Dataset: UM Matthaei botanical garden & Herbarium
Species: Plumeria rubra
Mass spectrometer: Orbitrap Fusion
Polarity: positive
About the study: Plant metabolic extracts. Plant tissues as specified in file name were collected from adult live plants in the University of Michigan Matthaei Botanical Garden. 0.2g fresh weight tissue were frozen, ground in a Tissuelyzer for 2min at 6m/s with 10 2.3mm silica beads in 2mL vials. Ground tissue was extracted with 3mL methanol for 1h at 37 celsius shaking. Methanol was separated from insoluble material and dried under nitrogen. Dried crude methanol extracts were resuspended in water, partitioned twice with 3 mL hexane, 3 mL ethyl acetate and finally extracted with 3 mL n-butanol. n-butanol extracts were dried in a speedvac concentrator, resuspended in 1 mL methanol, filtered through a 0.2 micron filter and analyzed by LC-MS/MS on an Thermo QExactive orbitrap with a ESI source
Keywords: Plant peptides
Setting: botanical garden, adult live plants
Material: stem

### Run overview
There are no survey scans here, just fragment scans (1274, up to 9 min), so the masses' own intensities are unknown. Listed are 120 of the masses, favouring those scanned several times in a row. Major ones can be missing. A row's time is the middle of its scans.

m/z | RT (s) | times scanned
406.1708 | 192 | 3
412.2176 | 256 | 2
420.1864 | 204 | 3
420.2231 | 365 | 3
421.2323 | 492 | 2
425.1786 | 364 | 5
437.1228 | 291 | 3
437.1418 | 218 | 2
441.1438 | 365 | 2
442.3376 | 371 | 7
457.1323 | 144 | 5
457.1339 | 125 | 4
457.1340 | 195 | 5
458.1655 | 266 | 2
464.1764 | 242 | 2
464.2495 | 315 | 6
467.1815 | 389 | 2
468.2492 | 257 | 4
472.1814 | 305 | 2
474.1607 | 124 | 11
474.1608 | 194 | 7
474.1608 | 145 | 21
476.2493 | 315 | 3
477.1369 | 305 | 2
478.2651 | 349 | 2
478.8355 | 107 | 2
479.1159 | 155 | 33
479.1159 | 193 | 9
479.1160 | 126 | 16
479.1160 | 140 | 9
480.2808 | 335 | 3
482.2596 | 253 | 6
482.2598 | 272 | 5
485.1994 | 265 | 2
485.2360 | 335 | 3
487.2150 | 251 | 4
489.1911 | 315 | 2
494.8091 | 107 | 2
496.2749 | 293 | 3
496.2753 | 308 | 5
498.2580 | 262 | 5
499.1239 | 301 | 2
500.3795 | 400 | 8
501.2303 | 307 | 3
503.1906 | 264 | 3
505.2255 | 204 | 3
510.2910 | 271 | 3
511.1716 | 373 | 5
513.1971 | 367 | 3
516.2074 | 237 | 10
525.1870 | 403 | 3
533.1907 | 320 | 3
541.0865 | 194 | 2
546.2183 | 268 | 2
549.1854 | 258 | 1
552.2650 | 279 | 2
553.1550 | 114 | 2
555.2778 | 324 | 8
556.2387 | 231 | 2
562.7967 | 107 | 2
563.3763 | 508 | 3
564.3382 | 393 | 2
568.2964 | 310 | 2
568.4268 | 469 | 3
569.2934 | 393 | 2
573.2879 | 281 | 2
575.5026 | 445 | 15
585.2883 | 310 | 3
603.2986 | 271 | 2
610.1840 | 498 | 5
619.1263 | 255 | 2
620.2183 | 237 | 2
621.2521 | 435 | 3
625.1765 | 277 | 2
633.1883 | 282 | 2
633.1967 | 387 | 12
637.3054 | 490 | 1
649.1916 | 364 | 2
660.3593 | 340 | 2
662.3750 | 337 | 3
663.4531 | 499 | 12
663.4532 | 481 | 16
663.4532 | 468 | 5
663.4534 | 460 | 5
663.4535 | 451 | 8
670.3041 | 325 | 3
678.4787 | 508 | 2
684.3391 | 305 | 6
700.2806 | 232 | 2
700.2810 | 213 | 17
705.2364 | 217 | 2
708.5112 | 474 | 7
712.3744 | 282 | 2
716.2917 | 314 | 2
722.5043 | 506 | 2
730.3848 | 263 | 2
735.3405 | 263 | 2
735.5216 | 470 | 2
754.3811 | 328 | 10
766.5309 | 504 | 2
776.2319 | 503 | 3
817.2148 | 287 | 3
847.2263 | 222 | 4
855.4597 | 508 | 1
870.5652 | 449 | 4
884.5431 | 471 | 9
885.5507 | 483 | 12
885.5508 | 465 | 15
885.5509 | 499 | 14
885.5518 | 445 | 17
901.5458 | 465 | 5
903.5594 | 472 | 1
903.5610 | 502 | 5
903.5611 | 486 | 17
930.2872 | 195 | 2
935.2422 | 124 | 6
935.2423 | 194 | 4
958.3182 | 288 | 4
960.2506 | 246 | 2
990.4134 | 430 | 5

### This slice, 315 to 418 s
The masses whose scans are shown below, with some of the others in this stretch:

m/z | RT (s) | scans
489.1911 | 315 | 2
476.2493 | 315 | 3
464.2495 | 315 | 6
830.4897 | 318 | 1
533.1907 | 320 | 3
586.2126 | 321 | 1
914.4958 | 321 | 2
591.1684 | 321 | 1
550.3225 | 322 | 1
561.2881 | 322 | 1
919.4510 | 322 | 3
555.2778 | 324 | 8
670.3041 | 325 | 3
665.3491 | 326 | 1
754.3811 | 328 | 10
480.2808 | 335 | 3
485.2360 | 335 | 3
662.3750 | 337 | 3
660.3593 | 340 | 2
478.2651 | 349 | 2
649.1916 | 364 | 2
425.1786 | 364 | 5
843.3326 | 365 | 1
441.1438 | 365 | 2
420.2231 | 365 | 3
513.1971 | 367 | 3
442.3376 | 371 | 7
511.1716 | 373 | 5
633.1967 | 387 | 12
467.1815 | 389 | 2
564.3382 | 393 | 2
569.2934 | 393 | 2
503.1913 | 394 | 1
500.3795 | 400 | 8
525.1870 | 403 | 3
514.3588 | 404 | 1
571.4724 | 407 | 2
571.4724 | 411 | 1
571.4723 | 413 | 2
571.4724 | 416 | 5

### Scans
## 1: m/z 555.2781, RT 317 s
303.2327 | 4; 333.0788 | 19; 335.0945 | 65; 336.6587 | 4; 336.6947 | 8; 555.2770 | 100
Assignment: The ion is C26H44NaO11+. (p = 0.91).
Annotated peaks:
  m/z 303.2327 C20H31O2+
  m/z 333.0788 C11H18NaO10+
  m/z 335.0945 C11H20NaO10+
  m/z 555.2770 C26H44NaO11+ precursor

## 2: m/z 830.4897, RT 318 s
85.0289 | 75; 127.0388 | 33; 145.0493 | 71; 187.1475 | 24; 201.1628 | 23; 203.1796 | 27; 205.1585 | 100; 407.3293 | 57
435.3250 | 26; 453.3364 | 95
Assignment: [M+NH4]+ of C42H68O15; a weak lead is CC1(C)CCC2(C(=O)OC3OC(CO)C(O)C(O)C3OC3OC(CO)C(O)C(O)C3O)CCC3(C)C(=CCC4C5(C)CC(O)C(O)C(C)(C)C5CCC43C)C2C1O or something close to it. (p = 0.52). Class: Prenol lipids.
Annotated peaks:
  m/z 85.0289 C4H5O2+
  m/z 127.0388 C6H7O3+
  m/z 145.0493 C6H9O4+
  m/z 187.1475 C14H19+
  m/z 203.1796 C15H23+
  m/z 205.1585 C14H21O+
  m/z 435.3250 C30H43O2+
  m/z 453.3364 C30H45O3+
Ranked candidates for C42H68O15 [M+NH4]+:
  CC1(C)CCC2(C(=O)OC3OC(CO)C(O)C(O)C3OC3OC(CO)C(O)C(O)C3O)CCC3(C)C(=CCC4C5(C)CC(O)C(O)C(C)(C)C5CCC43C)C2C1O (0.33)
  CC1(C)CCC2(C(=O)OC3OC(COC4OC(CO)C(O)C(O)C4O)C(O)C(O)C3O)CCC3(C)C(=CCC4C5(C)CC(O)C(O)C(C)(C)C5CCC43C)C2C1O (0.03)
  other (0.64)

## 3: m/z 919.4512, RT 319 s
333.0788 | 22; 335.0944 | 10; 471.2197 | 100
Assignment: Likely formula C21H36O10 ([2M+Na]+, ion C42H72NaO20+). This ion alone may not settle the call. (p = 0.76).
Annotated peaks:
  m/z 333.0788 C11H18NaO10+
  m/z 335.0944 C11H20NaO10+
  m/z 471.2197 C21H36NaO10+

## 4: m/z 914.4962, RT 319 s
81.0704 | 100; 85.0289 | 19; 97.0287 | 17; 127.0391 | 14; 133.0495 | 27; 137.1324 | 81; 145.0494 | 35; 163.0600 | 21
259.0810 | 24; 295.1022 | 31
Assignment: Elutes with scan 3, and together they fit one molecule, C21H36O10, as [2M+Na]+ there and [2M+NH4]+ here. That would make the ion C42H76NO20+.
Annotated peaks:
  m/z 81.0704 C6H9+
  m/z 85.0289 C4H5O2+
  m/z 97.0287 C5H5O2+
  m/z 127.0391 C6H7O3+
  m/z 133.0495 C5H9O4+
  m/z 137.1324 C10H17+
  m/z 145.0494 C6H9O4+
  m/z 163.0600 C6H11O5+
  m/z 259.0810 C11H15O7+
  m/z 295.1022 C11H19O9+

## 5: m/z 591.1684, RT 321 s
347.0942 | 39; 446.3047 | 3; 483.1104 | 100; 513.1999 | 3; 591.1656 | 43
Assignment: Tentative composition C26H32NaO14+. (p = 0.90).
Annotated peaks:
  m/z 347.0942 C12H20NaO10+
  m/z 483.1104 C19H24NaO13+
  m/z 591.1656 C26H32NaO14+ precursor

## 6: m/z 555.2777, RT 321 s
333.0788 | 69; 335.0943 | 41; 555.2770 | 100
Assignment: The ion is C26H44NaO11+. (p = 0.91). Class: Prenol lipids.
Annotated peaks:
  m/z 333.0788 C11H18NaO10+
  m/z 335.0943 C11H20NaO10+
  m/z 555.2770 C26H44NaO11+ precursor

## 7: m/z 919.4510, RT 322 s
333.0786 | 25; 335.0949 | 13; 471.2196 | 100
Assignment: Tentative composition C42H72NaO20+. This ion alone may not settle the call. (p = 0.85).
Annotated peaks:
  m/z 333.0786 C11H18NaO10+
  m/z 335.0949 C11H20NaO10+
  m/z 471.2196 C21H36NaO10+

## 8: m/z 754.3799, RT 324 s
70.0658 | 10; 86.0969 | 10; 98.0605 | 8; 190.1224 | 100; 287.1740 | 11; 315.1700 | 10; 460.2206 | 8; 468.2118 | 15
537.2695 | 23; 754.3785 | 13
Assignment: Fragments with one fitting formula: 98.0605 C5H8NO+, 86.0969 C5H12N+. No formula scored well. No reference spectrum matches.

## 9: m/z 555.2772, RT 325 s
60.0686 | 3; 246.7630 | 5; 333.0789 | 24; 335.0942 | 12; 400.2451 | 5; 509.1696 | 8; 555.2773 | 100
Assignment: Likely formula C26H44O11 ([M+Na]+, ion C26H44NaO11+). (p = 0.94).
Annotated peaks:
  m/z 333.0789 C11H18NaO10+
  m/z 335.0942 C11H20NaO10+
  m/z 400.2451 C21H36O7+•
  m/z 555.2773 C26H44NaO11+ precursor

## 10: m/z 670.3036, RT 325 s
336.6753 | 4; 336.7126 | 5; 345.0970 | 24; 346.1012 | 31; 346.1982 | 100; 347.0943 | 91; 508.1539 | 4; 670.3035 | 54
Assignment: The ion is C30H49NNaO14+. This ion alone may not settle the call. (p = 0.91).
Annotated peaks:
  m/z 345.0970 C18H17O7+
  m/z 346.1012 C16H19NaO7+•
  m/z 346.1982 C18H29NNaO4+
  m/z 347.0943 C12H20NaO10+
  m/z 670.3035 C30H49NNaO14+ precursor

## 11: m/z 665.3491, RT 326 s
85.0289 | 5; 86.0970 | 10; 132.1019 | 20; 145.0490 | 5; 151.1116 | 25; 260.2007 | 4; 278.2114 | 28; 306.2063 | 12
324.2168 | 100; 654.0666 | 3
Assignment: Tentative composition C30H53N2O14+. This ion alone may not settle the call. (p = 0.64).
Annotated peaks:
  m/z 85.0289 C4H5O2+
  m/z 86.0970 C5H12N+
  m/z 132.1019 C6H14NO2+
  m/z 145.0490 C6H9O4+
  m/z 151.1116 C10H15O+
  m/z 278.2114 C17H28NO2+
  m/z 306.2063 C18H28NO3+
  m/z 324.2168 C18H30NO4+

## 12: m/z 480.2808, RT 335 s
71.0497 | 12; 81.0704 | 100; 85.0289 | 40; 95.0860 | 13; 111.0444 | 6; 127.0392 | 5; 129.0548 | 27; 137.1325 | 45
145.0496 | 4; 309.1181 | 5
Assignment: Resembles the [M+NH4]+ spectrum of Linalyl beta-vicianoside (C=CC(C)(CCC=C(C)C)OC1OC(COC2OCC(O)C(O)C2O)C(O)C(O)C1O, m/z 466.2647); the precursor differs by +CH2. (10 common, 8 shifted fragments) Likely C22H38O10, observed as [M+NH4]+. Probably one more CH2 (methylated form or homolog); the site is not known. The scaffold is a hypothesis.
Annotated peaks:
  m/z 71.0497 C4H7O+
  m/z 81.0704 C6H9+
  m/z 85.0289 C4H5O2+
  m/z 95.0860 C7H11+
  m/z 111.0444 C6H7O2+
  m/z 127.0392 C6H7O3+
  m/z 129.0548 C6H9O3+
  m/z 137.1325 C10H17+
  m/z 145.0496 C6H9O4+
  m/z 309.1181 C12H21O9+

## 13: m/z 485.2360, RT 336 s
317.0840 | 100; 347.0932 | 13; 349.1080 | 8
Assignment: Comes out with scan 12, and the two masses fit one molecule, C22H38O10, as [M+NH4]+ there and [M+Na]+ here. From this scan alone: Tentative composition C24H37O10+. This scan alone may not settle the call.

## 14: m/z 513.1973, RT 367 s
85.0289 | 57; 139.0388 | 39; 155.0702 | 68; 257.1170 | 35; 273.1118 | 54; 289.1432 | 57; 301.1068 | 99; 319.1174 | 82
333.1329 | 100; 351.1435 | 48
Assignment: Likely formula C24H32O12 ([M+H]+, ion C24H33O12+). (p = 0.78).
Annotated peaks:
  m/z 85.0289 C4H5O2+
  m/z 139.0388 C7H7O3+
  m/z 155.0702 C8H11O3+
  m/z 257.1170 C16H17O3+
  m/z 273.1118 C16H17O4+
  m/z 289.1432 C17H21O4+
  m/z 301.1068 C17H17O5+
  m/z 319.1174 C17H19O6+
  m/z 333.1329 C18H21O6+
  m/z 351.1435 C18H23O7+

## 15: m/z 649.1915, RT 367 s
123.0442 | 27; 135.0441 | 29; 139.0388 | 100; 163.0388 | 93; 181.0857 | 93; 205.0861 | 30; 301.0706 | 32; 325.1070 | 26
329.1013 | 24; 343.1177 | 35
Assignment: Fragments with one fitting formula: 139.0388 C7H7O3+, 123.0442 C7H7O2+. No formula scored well. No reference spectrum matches.

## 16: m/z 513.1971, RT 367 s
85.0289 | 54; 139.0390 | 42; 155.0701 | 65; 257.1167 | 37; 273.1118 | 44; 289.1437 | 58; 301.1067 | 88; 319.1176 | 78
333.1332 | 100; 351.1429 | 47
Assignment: Likely formula C24H32O12 ([M+H]+, ion C24H33O12+). (p = 0.78).
Annotated peaks:
  m/z 85.0289 C4H5O2+
  m/z 139.0390 C7H7O3+
  m/z 155.0701 C8H11O3+
  m/z 257.1167 C16H17O3+
  m/z 273.1118 C16H17O4+
  m/z 289.1437 C17H21O4+
  m/z 301.1067 C17H17O5+
  m/z 319.1176 C17H19O6+
  m/z 333.1332 C18H21O6+
  m/z 351.1429 C18H23O7+

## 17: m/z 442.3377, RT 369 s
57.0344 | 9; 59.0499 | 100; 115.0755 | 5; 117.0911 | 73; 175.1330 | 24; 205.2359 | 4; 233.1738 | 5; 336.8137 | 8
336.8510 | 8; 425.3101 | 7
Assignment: [M+NH4]+ of C21H44O8, probably PPG (7), CC(O)COC(C)COC(C)COC(C)COC(C)COC(C)COC(C)CO. (p = 0.86). Class: Organooxygen compounds.
Annotated peaks:
  m/z 57.0344 C3H5O+
  m/z 59.0499 C3H7O+
  m/z 115.0755 C6H11O2+
  m/z 117.0911 C6H13O2+
  m/z 175.1330 C9H19O3+
  m/z 233.1738 C12H25O4+
  m/z 425.3101 C21H45O8+
Ranked candidates for C21H44O8 [M+NH4]+:
  PPG (7), CC(O)COC(C)COC(C)COC(C)COC(C)COC(C)COC(C)CO (0.86)
  CC(O)COCC(C)OCC(C)OCC(C)OCC(C)OCC(C)OCC(C)O (0.03)
  other (0.11)

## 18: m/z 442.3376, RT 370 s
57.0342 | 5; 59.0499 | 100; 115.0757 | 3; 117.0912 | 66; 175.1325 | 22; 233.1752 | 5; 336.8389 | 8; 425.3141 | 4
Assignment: [M+NH4]+ of C21H44O8, probably PPG (7), CC(O)COC(C)COC(C)COC(C)COC(C)COC(C)COC(C)CO. (p = 0.86). Class: Organooxygen compounds.
Annotated peaks:
  m/z 57.0342 C3H5O+
  m/z 59.0499 C3H7O+
  m/z 117.0912 C6H13O2+
  m/z 175.1325 C9H19O3+
  m/z 233.1752 C12H25O4+
Ranked candidates for C21H44O8 [M+NH4]+:
  PPG (7), CC(O)COC(C)COC(C)COC(C)COC(C)COC(C)COC(C)CO (0.86)
  CC(O)COCC(C)OCC(C)OCC(C)OCC(C)OCC(C)OCC(C)O (0.03)
  other (0.11)

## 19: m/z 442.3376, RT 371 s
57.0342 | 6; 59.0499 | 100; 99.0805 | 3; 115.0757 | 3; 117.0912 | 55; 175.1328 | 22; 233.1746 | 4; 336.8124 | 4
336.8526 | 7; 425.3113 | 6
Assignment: [M+NH4]+ of C21H44O8, probably PPG (7), CC(O)COC(C)COC(C)COC(C)COC(C)COC(C)COC(C)CO. (p = 0.86). Class: Organooxygen compounds.
Annotated peaks:
  m/z 57.0342 C3H5O+
  m/z 59.0499 C3H7O+
  m/z 117.0912 C6H13O2+
  m/z 175.1328 C9H19O3+
  m/z 233.1746 C12H25O4+
  m/z 425.3113 C21H45O8+
Ranked candidates for C21H44O8 [M+NH4]+:
  PPG (7), CC(O)COC(C)COC(C)COC(C)COC(C)COC(C)COC(C)CO (0.86)
  CC(O)COCC(C)OCC(C)OCC(C)OCC(C)OCC(C)OCC(C)O (0.03)
  other (0.11)

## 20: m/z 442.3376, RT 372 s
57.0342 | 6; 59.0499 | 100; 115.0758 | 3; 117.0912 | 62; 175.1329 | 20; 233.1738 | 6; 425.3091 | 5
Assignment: [M+NH4]+ of C21H44O8, probably PPG (7), CC(O)COC(C)COC(C)COC(C)COC(C)COC(C)COC(C)CO. (p = 0.86). Class: Organooxygen compounds.
Annotated peaks:
  m/z 57.0342 C3H5O+
  m/z 59.0499 C3H7O+
  m/z 117.0912 C6H13O2+
  m/z 175.1329 C9H19O3+
  m/z 233.1738 C12H25O4+
Ranked candidates for C21H44O8 [M+NH4]+:
  PPG (7), CC(O)COC(C)COC(C)COC(C)COC(C)COC(C)COC(C)CO (0.86)
  CC(O)COCC(C)OCC(C)OCC(C)OCC(C)OCC(C)OCC(C)O (0.03)
  other (0.11)

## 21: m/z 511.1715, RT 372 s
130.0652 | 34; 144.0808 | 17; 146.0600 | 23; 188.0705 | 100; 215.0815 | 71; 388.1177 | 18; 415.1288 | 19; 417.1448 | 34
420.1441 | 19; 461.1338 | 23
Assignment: Likely formula C26H26N2O9 ([M+H]+, ion C26H27N2O9+). (p = 0.95).
Annotated peaks:
  m/z 130.0652 C9H8N+
  m/z 144.0808 C10H10N+
  m/z 146.0600 C9H8NO+
  m/z 188.0705 C11H10NO2+
  m/z 215.0815 C12H11N2O2+
  m/z 388.1177 C23H18NO5+
  m/z 415.1288 C24H19N2O5+
  m/z 417.1448 C24H21N2O5+
  m/z 420.1441 C24H22NO6+
  m/z 461.1338 C25H21N2O7+

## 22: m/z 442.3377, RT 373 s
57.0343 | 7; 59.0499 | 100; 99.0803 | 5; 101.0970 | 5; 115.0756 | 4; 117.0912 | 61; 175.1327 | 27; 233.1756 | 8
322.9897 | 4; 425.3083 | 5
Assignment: [M+NH4]+ of C21H44O8, probably PPG (7), CC(O)COC(C)COC(C)COC(C)COC(C)COC(C)COC(C)CO. (p = 0.86). Class: Organooxygen compounds.
Annotated peaks:
  m/z 57.0343 C3H5O+
  m/z 59.0499 C3H7O+
  m/z 99.0803 C6H11O+
  m/z 101.0970 C6H13O+
  m/z 117.0912 C6H13O2+
  m/z 175.1327 C9H19O3+
  m/z 233.1756 C12H25O4+
Ranked candidates for C21H44O8 [M+NH4]+:
  PPG (7), CC(O)COC(C)COC(C)COC(C)COC(C)COC(C)COC(C)CO (0.86)
  CC(O)COCC(C)OCC(C)OCC(C)OCC(C)OCC(C)OCC(C)O (0.03)
  other (0.11)

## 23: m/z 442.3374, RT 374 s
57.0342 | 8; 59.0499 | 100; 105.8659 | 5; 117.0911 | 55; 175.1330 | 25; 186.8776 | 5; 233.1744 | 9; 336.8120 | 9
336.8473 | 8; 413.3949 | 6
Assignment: [M+NH4]+ of C21H44O8, probably PPG (7), CC(O)COC(C)COC(C)COC(C)COC(C)COC(C)COC(C)CO. (p = 0.84). Class: Organooxygen compounds.
Annotated peaks:
  m/z 57.0342 C3H5O+
  m/z 59.0499 C3H7O+
  m/z 117.0911 C6H13O2+
  m/z 175.1330 C9H19O3+
  m/z 233.1744 C12H25O4+
Ranked candidates for C21H44O8 [M+NH4]+:
  PPG (7), CC(O)COC(C)COC(C)COC(C)COC(C)COC(C)COC(C)CO (0.84)
  CC(O)COCC(C)OCC(C)OCC(C)OCC(C)OCC(C)OCC(C)O (0.03)
  other (0.13)

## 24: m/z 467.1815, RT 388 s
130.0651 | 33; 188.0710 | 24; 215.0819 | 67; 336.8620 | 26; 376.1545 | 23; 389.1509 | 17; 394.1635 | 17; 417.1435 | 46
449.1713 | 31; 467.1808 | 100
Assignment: Likely formula C25H26N2O7 ([M+H]+, ion C25H27N2O7+). (p = 0.71).
Annotated peaks:
  m/z 130.0651 C9H8N+
  m/z 188.0710 C11H10NO2+
  m/z 215.0819 C12H11N2O2+
  m/z 376.1545 C23H22NO4+
  m/z 389.1509 C23H21N2O4+
  m/z 417.1435 C24H21N2O5+
  m/z 449.1713 C25H25N2O6+
  m/z 467.1808 C25H27N2O7+ precursor

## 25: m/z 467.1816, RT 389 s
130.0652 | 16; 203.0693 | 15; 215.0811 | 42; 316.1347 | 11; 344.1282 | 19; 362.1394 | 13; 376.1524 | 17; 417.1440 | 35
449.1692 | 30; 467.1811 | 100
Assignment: Likely formula C25H26N2O7 ([M+H]+, ion C25H27N2O7+). (p = 0.72).
Annotated peaks:
  m/z 130.0652 C9H8N+
  m/z 203.0693 C12H11O3+
  m/z 215.0811 C12H11N2O2+
  m/z 344.1282 C22H18NO3+
  m/z 362.1394 C22H20NO4+
  m/z 376.1524 C20H24O7+•
  m/z 417.1440 C24H21N2O5+
  m/z 467.1811 C25H27N2O7+ precursor

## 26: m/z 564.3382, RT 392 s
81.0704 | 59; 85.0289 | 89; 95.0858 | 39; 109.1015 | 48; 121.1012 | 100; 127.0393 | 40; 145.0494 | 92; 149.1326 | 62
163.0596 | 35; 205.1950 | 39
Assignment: [M+NH4]+ of C27H46O11; a weak lead is CC(C)=CCCC(C)=CCCC(C)=CCOC1OC(CO)C(OC2OC(CO)C(O)C(O)C2O)C(O)C1O or something close to it. (p = 0.51).
Annotated peaks:
  m/z 81.0704 C6H9+
  m/z 85.0289 C4H5O2+
  m/z 95.0858 C7H11+
  m/z 109.1015 C8H13+
  m/z 121.1012 C9H13+
  m/z 127.0393 C6H7O3+
  m/z 145.0494 C6H9O4+
  m/z 149.1326 C11H17+
  m/z 163.0596 C6H11O5+
  m/z 205.1950 C15H25+
Ranked candidates for C27H46O11 [M+NH4]+:
  CC(C)=CCCC(C)=CCCC(C)=CCOC1OC(CO)C(OC2OC(CO)C(O)C(O)C2O)C(O)C1O (0.16)
  CC(C)=CCCC(C)=CCCC(C)=CCOC1OC(COC2OC(CO)C(O)C(O)C2O)C(O)C(O)C1O (in silico) (0.04)
  other (0.80)

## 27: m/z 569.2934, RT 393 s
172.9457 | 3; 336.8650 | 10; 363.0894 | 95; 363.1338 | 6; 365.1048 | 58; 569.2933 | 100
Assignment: Comes out with scan 26, and the two masses fit one molecule, C27H46O11, as [M+NH4]+ there and [M+Na]+ here. So this ion is probably C27H46NaO11+.
Annotated peaks:
  m/z 363.0894 C12H20NaO11+
  m/z 365.1048 C12H22NaO11+
  m/z 569.2933 C27H46NaO11+ precursor

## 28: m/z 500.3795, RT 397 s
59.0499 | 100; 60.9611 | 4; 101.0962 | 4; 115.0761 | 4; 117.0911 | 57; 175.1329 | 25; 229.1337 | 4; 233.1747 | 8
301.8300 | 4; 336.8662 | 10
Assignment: [M+NH4]+ of C24H50O9, probably PPG (8), CC(O)COC(C)COC(C)COC(C)COC(C)COC(C)COC(C)COC(C)CO. (p = 0.71). Class: Organooxygen compounds.
Annotated peaks:
  m/z 59.0499 C3H7O+
  m/z 115.0761 C6H11O2+
  m/z 117.0911 C6H13O2+
  m/z 175.1329 C9H19O3+
  m/z 233.1747 C12H25O4+
Ranked candidates for C24H50O9 [M+NH4]+:
  PPG (8), CC(O)COC(C)COC(C)COC(C)COC(C)COC(C)COC(C)COC(C)CO (0.71)
  CC(O)COC(C)COC(C)COC(C)COCC(C)OCC(C)OCC(C)OCC(C)O (0.06)
  other (0.23)

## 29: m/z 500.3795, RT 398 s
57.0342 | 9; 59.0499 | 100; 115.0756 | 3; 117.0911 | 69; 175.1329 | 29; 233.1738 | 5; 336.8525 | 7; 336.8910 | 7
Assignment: [M+NH4]+ of C24H50O9, probably PPG (8), CC(O)COC(C)COC(C)COC(C)COC(C)COC(C)COC(C)COC(C)CO. (p = 0.72). Class: Organooxygen compounds.
Annotated peaks:
  m/z 57.0342 C3H5O+
  m/z 59.0499 C3H7O+
  m/z 117.0911 C6H13O2+
  m/z 175.1329 C9H19O3+
  m/z 233.1738 C12H25O4+
Ranked candidates for C24H50O9 [M+NH4]+:
  PPG (8), CC(O)COC(C)COC(C)COC(C)COC(C)COC(C)COC(C)COC(C)CO (0.72)
  CC(O)COC(C)COC(C)COC(C)COCC(C)OCC(C)OCC(C)OCC(C)O (0.06)
  other (0.22)

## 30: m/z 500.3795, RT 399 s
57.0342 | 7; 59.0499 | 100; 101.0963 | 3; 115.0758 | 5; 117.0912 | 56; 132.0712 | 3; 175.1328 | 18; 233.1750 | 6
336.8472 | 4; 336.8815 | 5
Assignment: [M+NH4]+ of C24H50O9, probably PPG (8), CC(O)COC(C)COC(C)COC(C)COC(C)COC(C)COC(C)COC(C)CO. (p = 0.72). Class: Organooxygen compounds.
Annotated peaks:
  m/z 57.0342 C3H5O+
  m/z 59.0499 C3H7O+
  m/z 115.0758 C6H11O2+
  m/z 117.0912 C6H13O2+
  m/z 175.1328 C9H19O3+
  m/z 233.1750 C12H25O4+
Ranked candidates for C24H50O9 [M+NH4]+:
  PPG (8), CC(O)COC(C)COC(C)COC(C)COC(C)COC(C)COC(C)COC(C)CO (0.72)
  CC(O)COC(C)COC(C)COC(C)COCC(C)OCC(C)OCC(C)OCC(C)O (0.06)
  other (0.22)

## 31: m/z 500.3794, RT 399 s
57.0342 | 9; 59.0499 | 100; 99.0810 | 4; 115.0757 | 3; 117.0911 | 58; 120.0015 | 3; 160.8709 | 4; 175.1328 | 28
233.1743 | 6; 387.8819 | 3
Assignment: [M+NH4]+ of C24H50O9, probably PPG (8), CC(O)COC(C)COC(C)COC(C)COC(C)COC(C)COC(C)COC(C)CO. (p = 0.72). Class: Organooxygen compounds.
Annotated peaks:
  m/z 57.0342 C3H5O+
  m/z 59.0499 C3H7O+
  m/z 99.0810 C6H11O+
  m/z 117.0911 C6H13O2+
  m/z 175.1328 C9H19O3+
  m/z 233.1743 C12H25O4+
Ranked candidates for C24H50O9 [M+NH4]+:
  PPG (8), CC(O)COC(C)COC(C)COC(C)COC(C)COC(C)COC(C)COC(C)CO (0.72)
  CC(O)COC(C)COC(C)COC(C)COCC(C)OCC(C)OCC(C)OCC(C)O (0.06)
  other (0.22)

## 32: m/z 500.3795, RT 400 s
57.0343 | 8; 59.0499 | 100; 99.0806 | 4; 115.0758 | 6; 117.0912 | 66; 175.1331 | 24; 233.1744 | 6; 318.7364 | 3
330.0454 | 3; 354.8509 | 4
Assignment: [M+NH4]+ of C24H50O9, probably PPG (8), CC(O)COC(C)COC(C)COC(C)COC(C)COC(C)COC(C)COC(C)CO. (p = 0.72). Class: Organooxygen compounds.
Annotated peaks:
  m/z 57.0343 C3H5O+
  m/z 59.0499 C3H7O+
  m/z 115.0758 C6H11O2+
  m/z 117.0912 C6H13O2+
  m/z 175.1331 C9H19O3+
  m/z 233.1744 C12H25O4+
Ranked candidates for C24H50O9 [M+NH4]+:
  PPG (8), CC(O)COC(C)COC(C)COC(C)COC(C)COC(C)COC(C)COC(C)CO (0.72)
  CC(O)COC(C)COC(C)COC(C)COCC(C)OCC(C)OCC(C)OCC(C)O (0.06)
  other (0.22)

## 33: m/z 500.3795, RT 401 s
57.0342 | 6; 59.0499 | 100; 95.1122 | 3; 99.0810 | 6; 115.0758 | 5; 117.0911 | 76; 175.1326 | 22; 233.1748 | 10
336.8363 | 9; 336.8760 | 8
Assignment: [M+NH4]+ of C24H50O9, probably PPG (8), CC(O)COC(C)COC(C)COC(C)COC(C)COC(C)COC(C)COC(C)CO. (p = 0.72). Class: Organooxygen compounds.
Annotated peaks:
  m/z 57.0342 C3H5O+
  m/z 59.0499 C3H7O+
  m/z 99.0810 C6H11O+
  m/z 115.0758 C6H11O2+
  m/z 117.0911 C6H13O2+
  m/z 175.1326 C9H19O3+
  m/z 233.1748 C12H25O4+
Ranked candidates for C24H50O9 [M+NH4]+:
  PPG (8), CC(O)COC(C)COC(C)COC(C)COC(C)COC(C)COC(C)COC(C)CO (0.72)
  CC(O)COC(C)COC(C)COC(C)COCC(C)OCC(C)OCC(C)OCC(C)O (0.06)
  other (0.22)

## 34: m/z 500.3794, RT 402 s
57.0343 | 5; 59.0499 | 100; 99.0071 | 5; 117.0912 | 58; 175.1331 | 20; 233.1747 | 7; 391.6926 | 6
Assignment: [M+NH4]+ of C24H50O9, probably PPG (8), CC(O)COC(C)COC(C)COC(C)COC(C)COC(C)COC(C)COC(C)CO. (p = 0.72). Class: Organooxygen compounds.
Annotated peaks:
  m/z 57.0343 C3H5O+
  m/z 59.0499 C3H7O+
  m/z 99.0071 C4H3O3+
  m/z 117.0912 C6H13O2+
  m/z 175.1331 C9H19O3+
  m/z 233.1747 C12H25O4+
Ranked candidates for C24H50O9 [M+NH4]+:
  PPG (8), CC(O)COC(C)COC(C)COC(C)COC(C)COC(C)COC(C)COC(C)CO (0.72)
  CC(O)COC(C)COC(C)COC(C)COCC(C)OCC(C)OCC(C)OCC(C)O (0.06)
  other (0.22)

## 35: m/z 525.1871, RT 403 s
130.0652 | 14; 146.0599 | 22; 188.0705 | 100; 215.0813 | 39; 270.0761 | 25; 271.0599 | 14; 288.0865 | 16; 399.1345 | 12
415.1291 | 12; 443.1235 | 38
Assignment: Likely formula C27H28N2O9 ([M+H]+, ion C27H29N2O9+). (p = 0.91).
Annotated peaks:
  m/z 130.0652 C9H8N+
  m/z 146.0599 C9H8NO+
  m/z 188.0705 C11H10NO2+
  m/z 215.0813 C12H11N2O2+
  m/z 270.0761 C15H12NO4+
  m/z 271.0599 C15H11O5+
  m/z 288.0865 C15H14NO5+
  m/z 399.1345 C24H19N2O4+
  m/z 415.1291 C24H19N2O5+
  m/z 443.1235 C25H19N2O6+

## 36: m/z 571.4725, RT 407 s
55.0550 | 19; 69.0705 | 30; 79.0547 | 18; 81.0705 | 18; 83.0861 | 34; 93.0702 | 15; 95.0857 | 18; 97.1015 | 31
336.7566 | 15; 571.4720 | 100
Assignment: Tentative composition C37H63O4+.
Annotated peaks:
  m/z 55.0550 C4H7+
  m/z 69.0705 C5H9+
  m/z 79.0547 C6H7+
  m/z 81.0705 C6H9+
  m/z 83.0861 C6H11+
  m/z 93.0702 C7H9+
  m/z 95.0857 C7H11+
  m/z 97.1015 C7H13+
  m/z 571.4720 C37H63O4+ precursor

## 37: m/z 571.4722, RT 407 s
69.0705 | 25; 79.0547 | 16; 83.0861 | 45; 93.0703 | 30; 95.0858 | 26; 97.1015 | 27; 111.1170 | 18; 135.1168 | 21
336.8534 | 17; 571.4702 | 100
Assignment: Tentative composition C37H63O4+.
Annotated peaks:
  m/z 69.0705 C5H9+
  m/z 79.0547 C6H7+
  m/z 83.0861 C6H11+
  m/z 93.0703 C7H9+
  m/z 95.0858 C7H11+
  m/z 97.1015 C7H13+
  m/z 111.1170 C8H15+
  m/z 135.1168 C10H15+
  m/z 571.4702 C37H63O4+ precursor

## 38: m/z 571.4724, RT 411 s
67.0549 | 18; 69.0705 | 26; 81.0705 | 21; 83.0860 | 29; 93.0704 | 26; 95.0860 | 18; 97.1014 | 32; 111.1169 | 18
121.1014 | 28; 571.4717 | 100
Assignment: Tentative composition C37H63O4+.
Annotated peaks:
  m/z 67.0549 C5H7+
  m/z 69.0705 C5H9+
  m/z 81.0705 C6H9+
  m/z 83.0860 C6H11+
  m/z 93.0704 C7H9+
  m/z 95.0860 C7H11+
  m/z 97.1014 C7H13+
  m/z 111.1169 C8H15+
  m/z 121.1014 C9H13+
  m/z 571.4717 C37H63O4+ precursor

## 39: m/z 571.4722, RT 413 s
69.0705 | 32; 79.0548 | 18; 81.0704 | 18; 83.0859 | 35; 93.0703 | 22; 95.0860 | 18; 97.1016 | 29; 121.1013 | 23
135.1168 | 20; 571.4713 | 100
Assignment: Tentative composition C37H63O4+.
Annotated peaks:
  m/z 69.0705 C5H9+
  m/z 79.0548 C6H7+
  m/z 81.0704 C6H9+
  m/z 83.0859 C6H11+
  m/z 93.0703 C7H9+
  m/z 95.0860 C7H11+
  m/z 97.1016 C7H13+
  m/z 121.1013 C9H13+
  m/z 135.1168 C10H15+
  m/z 571.4713 C37H63O4+ precursor

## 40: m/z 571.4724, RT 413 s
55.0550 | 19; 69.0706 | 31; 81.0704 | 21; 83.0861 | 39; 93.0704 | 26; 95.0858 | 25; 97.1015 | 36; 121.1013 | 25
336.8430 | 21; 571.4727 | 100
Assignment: Tentative composition C37H63O4+.
Annotated peaks:
  m/z 55.0550 C4H7+
  m/z 69.0706 C5H9+
  m/z 81.0704 C6H9+
  m/z 83.0861 C6H11+
  m/z 93.0704 C7H9+
  m/z 95.0858 C7H11+
  m/z 97.1015 C7H13+
  m/z 121.1013 C9H13+
  m/z 571.4727 C37H63O4+ precursor

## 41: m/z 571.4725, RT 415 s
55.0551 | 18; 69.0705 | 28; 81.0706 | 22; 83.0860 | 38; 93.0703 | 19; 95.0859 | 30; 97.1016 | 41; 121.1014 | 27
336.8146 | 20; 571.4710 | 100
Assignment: Tentative composition C37H63O4+.
Annotated peaks:
  m/z 55.0551 C4H7+
  m/z 69.0705 C5H9+
  m/z 81.0706 C6H9+
  m/z 83.0860 C6H11+
  m/z 93.0703 C7H9+
  m/z 95.0859 C7H11+
  m/z 97.1016 C7H13+
  m/z 121.1014 C9H13+
  m/z 571.4710 C37H63O4+ precursor

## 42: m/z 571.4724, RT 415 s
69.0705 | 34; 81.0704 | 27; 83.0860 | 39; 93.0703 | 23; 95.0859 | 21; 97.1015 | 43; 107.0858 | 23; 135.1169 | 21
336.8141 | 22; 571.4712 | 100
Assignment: Tentative composition C37H63O4+.
Annotated peaks:
  m/z 69.0705 C5H9+
  m/z 81.0704 C6H9+
  m/z 83.0860 C6H11+
  m/z 93.0703 C7H9+
  m/z 95.0859 C7H11+
  m/z 97.1015 C7H13+
  m/z 107.0858 C8H11+
  m/z 135.1169 C10H15+
  m/z 571.4712 C37H63O4+ precursor

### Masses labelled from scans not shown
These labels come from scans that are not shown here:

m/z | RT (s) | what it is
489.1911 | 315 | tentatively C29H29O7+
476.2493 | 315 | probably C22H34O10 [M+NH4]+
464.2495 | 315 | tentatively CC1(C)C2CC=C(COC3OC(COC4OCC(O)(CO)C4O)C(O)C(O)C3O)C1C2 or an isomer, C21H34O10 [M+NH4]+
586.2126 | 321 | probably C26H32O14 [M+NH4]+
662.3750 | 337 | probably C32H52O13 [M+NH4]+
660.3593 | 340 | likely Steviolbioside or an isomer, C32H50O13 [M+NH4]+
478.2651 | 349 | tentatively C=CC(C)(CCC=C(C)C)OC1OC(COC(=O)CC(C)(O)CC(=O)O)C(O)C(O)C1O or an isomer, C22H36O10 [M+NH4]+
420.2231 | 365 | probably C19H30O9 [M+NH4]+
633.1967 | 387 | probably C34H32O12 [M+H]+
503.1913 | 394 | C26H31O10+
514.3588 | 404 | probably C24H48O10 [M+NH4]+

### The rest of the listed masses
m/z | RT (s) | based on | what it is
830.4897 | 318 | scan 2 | tentatively CC1(C)CCC2(C(=O)OC3OC(CO)C(O)C(O)C3OC3OC(CO)C(O)C(O)C3O)CCC3(C)C(=CCC4C5(C)CC(O)C(O)C(C)(C)C5CCC43C)C2C1O or an isomer, C42H68O15 [M+NH4]+
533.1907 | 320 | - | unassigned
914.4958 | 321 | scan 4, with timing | probably [2M+NH4]+ of the molecule that gives 919.4510 (C21H36O10)
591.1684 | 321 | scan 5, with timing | probably [M+Na]+ of the molecule that gives 586.2126 (C26H32O14)
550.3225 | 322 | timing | probably [M+NH4]+ of the molecule that gives 555.2778 (C26H44O11)
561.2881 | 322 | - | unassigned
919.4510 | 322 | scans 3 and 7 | probably C21H36O10 [2M+Na]+
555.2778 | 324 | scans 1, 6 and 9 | probably C26H44O11 [M+Na]+
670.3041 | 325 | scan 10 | probably C30H49NNaO14+
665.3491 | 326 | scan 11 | tentatively C30H53N2O14+
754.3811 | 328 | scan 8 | unassigned
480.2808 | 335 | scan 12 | probably C22H38O10 [M+NH4]+
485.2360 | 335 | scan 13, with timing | tentatively C24H37O10+, though it may just be [M+Na]+ of the molecule that gives 480.2808 (C22H38O10)
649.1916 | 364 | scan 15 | unassigned
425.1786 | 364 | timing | probably [M+Na]+ of the molecule that gives 420.2231 (C19H30O9)
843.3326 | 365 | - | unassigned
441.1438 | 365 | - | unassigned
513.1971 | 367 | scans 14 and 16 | probably C24H32O12 [M+H]+
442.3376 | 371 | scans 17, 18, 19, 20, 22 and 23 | likely PPG (7), C21H44O8 [M+NH4]+, usually a lab contaminant
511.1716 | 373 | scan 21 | probably C26H26N2O9 [M+H]+
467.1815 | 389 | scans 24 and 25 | probably C25H26N2O7 [M+H]+
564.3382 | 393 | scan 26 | tentatively CC(C)=CCCC(C)=CCCC(C)=CCOC1OC(CO)C(OC2OC(CO)C(O)C(O)C2O)C(O)C1O or an isomer, C27H46O11 [M+NH4]+
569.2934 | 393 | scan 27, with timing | probably [M+Na]+ of the molecule that gives 564.3382 (C27H46O11)
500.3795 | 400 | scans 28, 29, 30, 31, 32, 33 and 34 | likely PPG (8), C24H50O9 [M+NH4]+, usually a lab contaminant
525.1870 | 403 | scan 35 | probably C27H28N2O9 [M+H]+
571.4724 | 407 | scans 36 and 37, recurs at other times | tentatively C37H63O4+ (perhaps background, or a peak's tail)
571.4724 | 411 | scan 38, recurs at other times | tentatively C37H63O4+ (perhaps background, or a peak's tail)
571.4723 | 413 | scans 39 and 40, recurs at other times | tentatively C37H63O4+ (perhaps background, or a peak's tail)
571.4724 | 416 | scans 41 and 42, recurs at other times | tentatively C37H63O4+ (perhaps background, or a peak's tail)

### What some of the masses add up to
- At 321 s, 2 masses probably come from one molecule, C26H32O14: 586.2126 [M+NH4]+ and 591.1684 [M+Na]+.
- At 322 s, 2 masses probably come from one molecule, C21H36O10: 919.4510 [2M+Na]+ and 914.4958 [2M+NH4]+.
- At 324 s, 2 masses probably come from one molecule, C26H44O11: 555.2778 [M+Na]+ and 550.3225 [M+NH4]+.
- At 365 s, 2 masses probably come from one molecule, C19H30O9: 420.2231 [M+NH4]+ and 425.1786 [M+Na]+.
- At 393 s, 2 masses probably come from one molecule, tentatively CC(C)=CCCC(C)=CCCC(C)=CCOC1OC(CO)C(OC2OC(CO)C(O)C(O)C2O)C(O)C1O or an isomer (C27H46O11): 564.3382 [M+NH4]+ and 569.2934 [M+Na]+.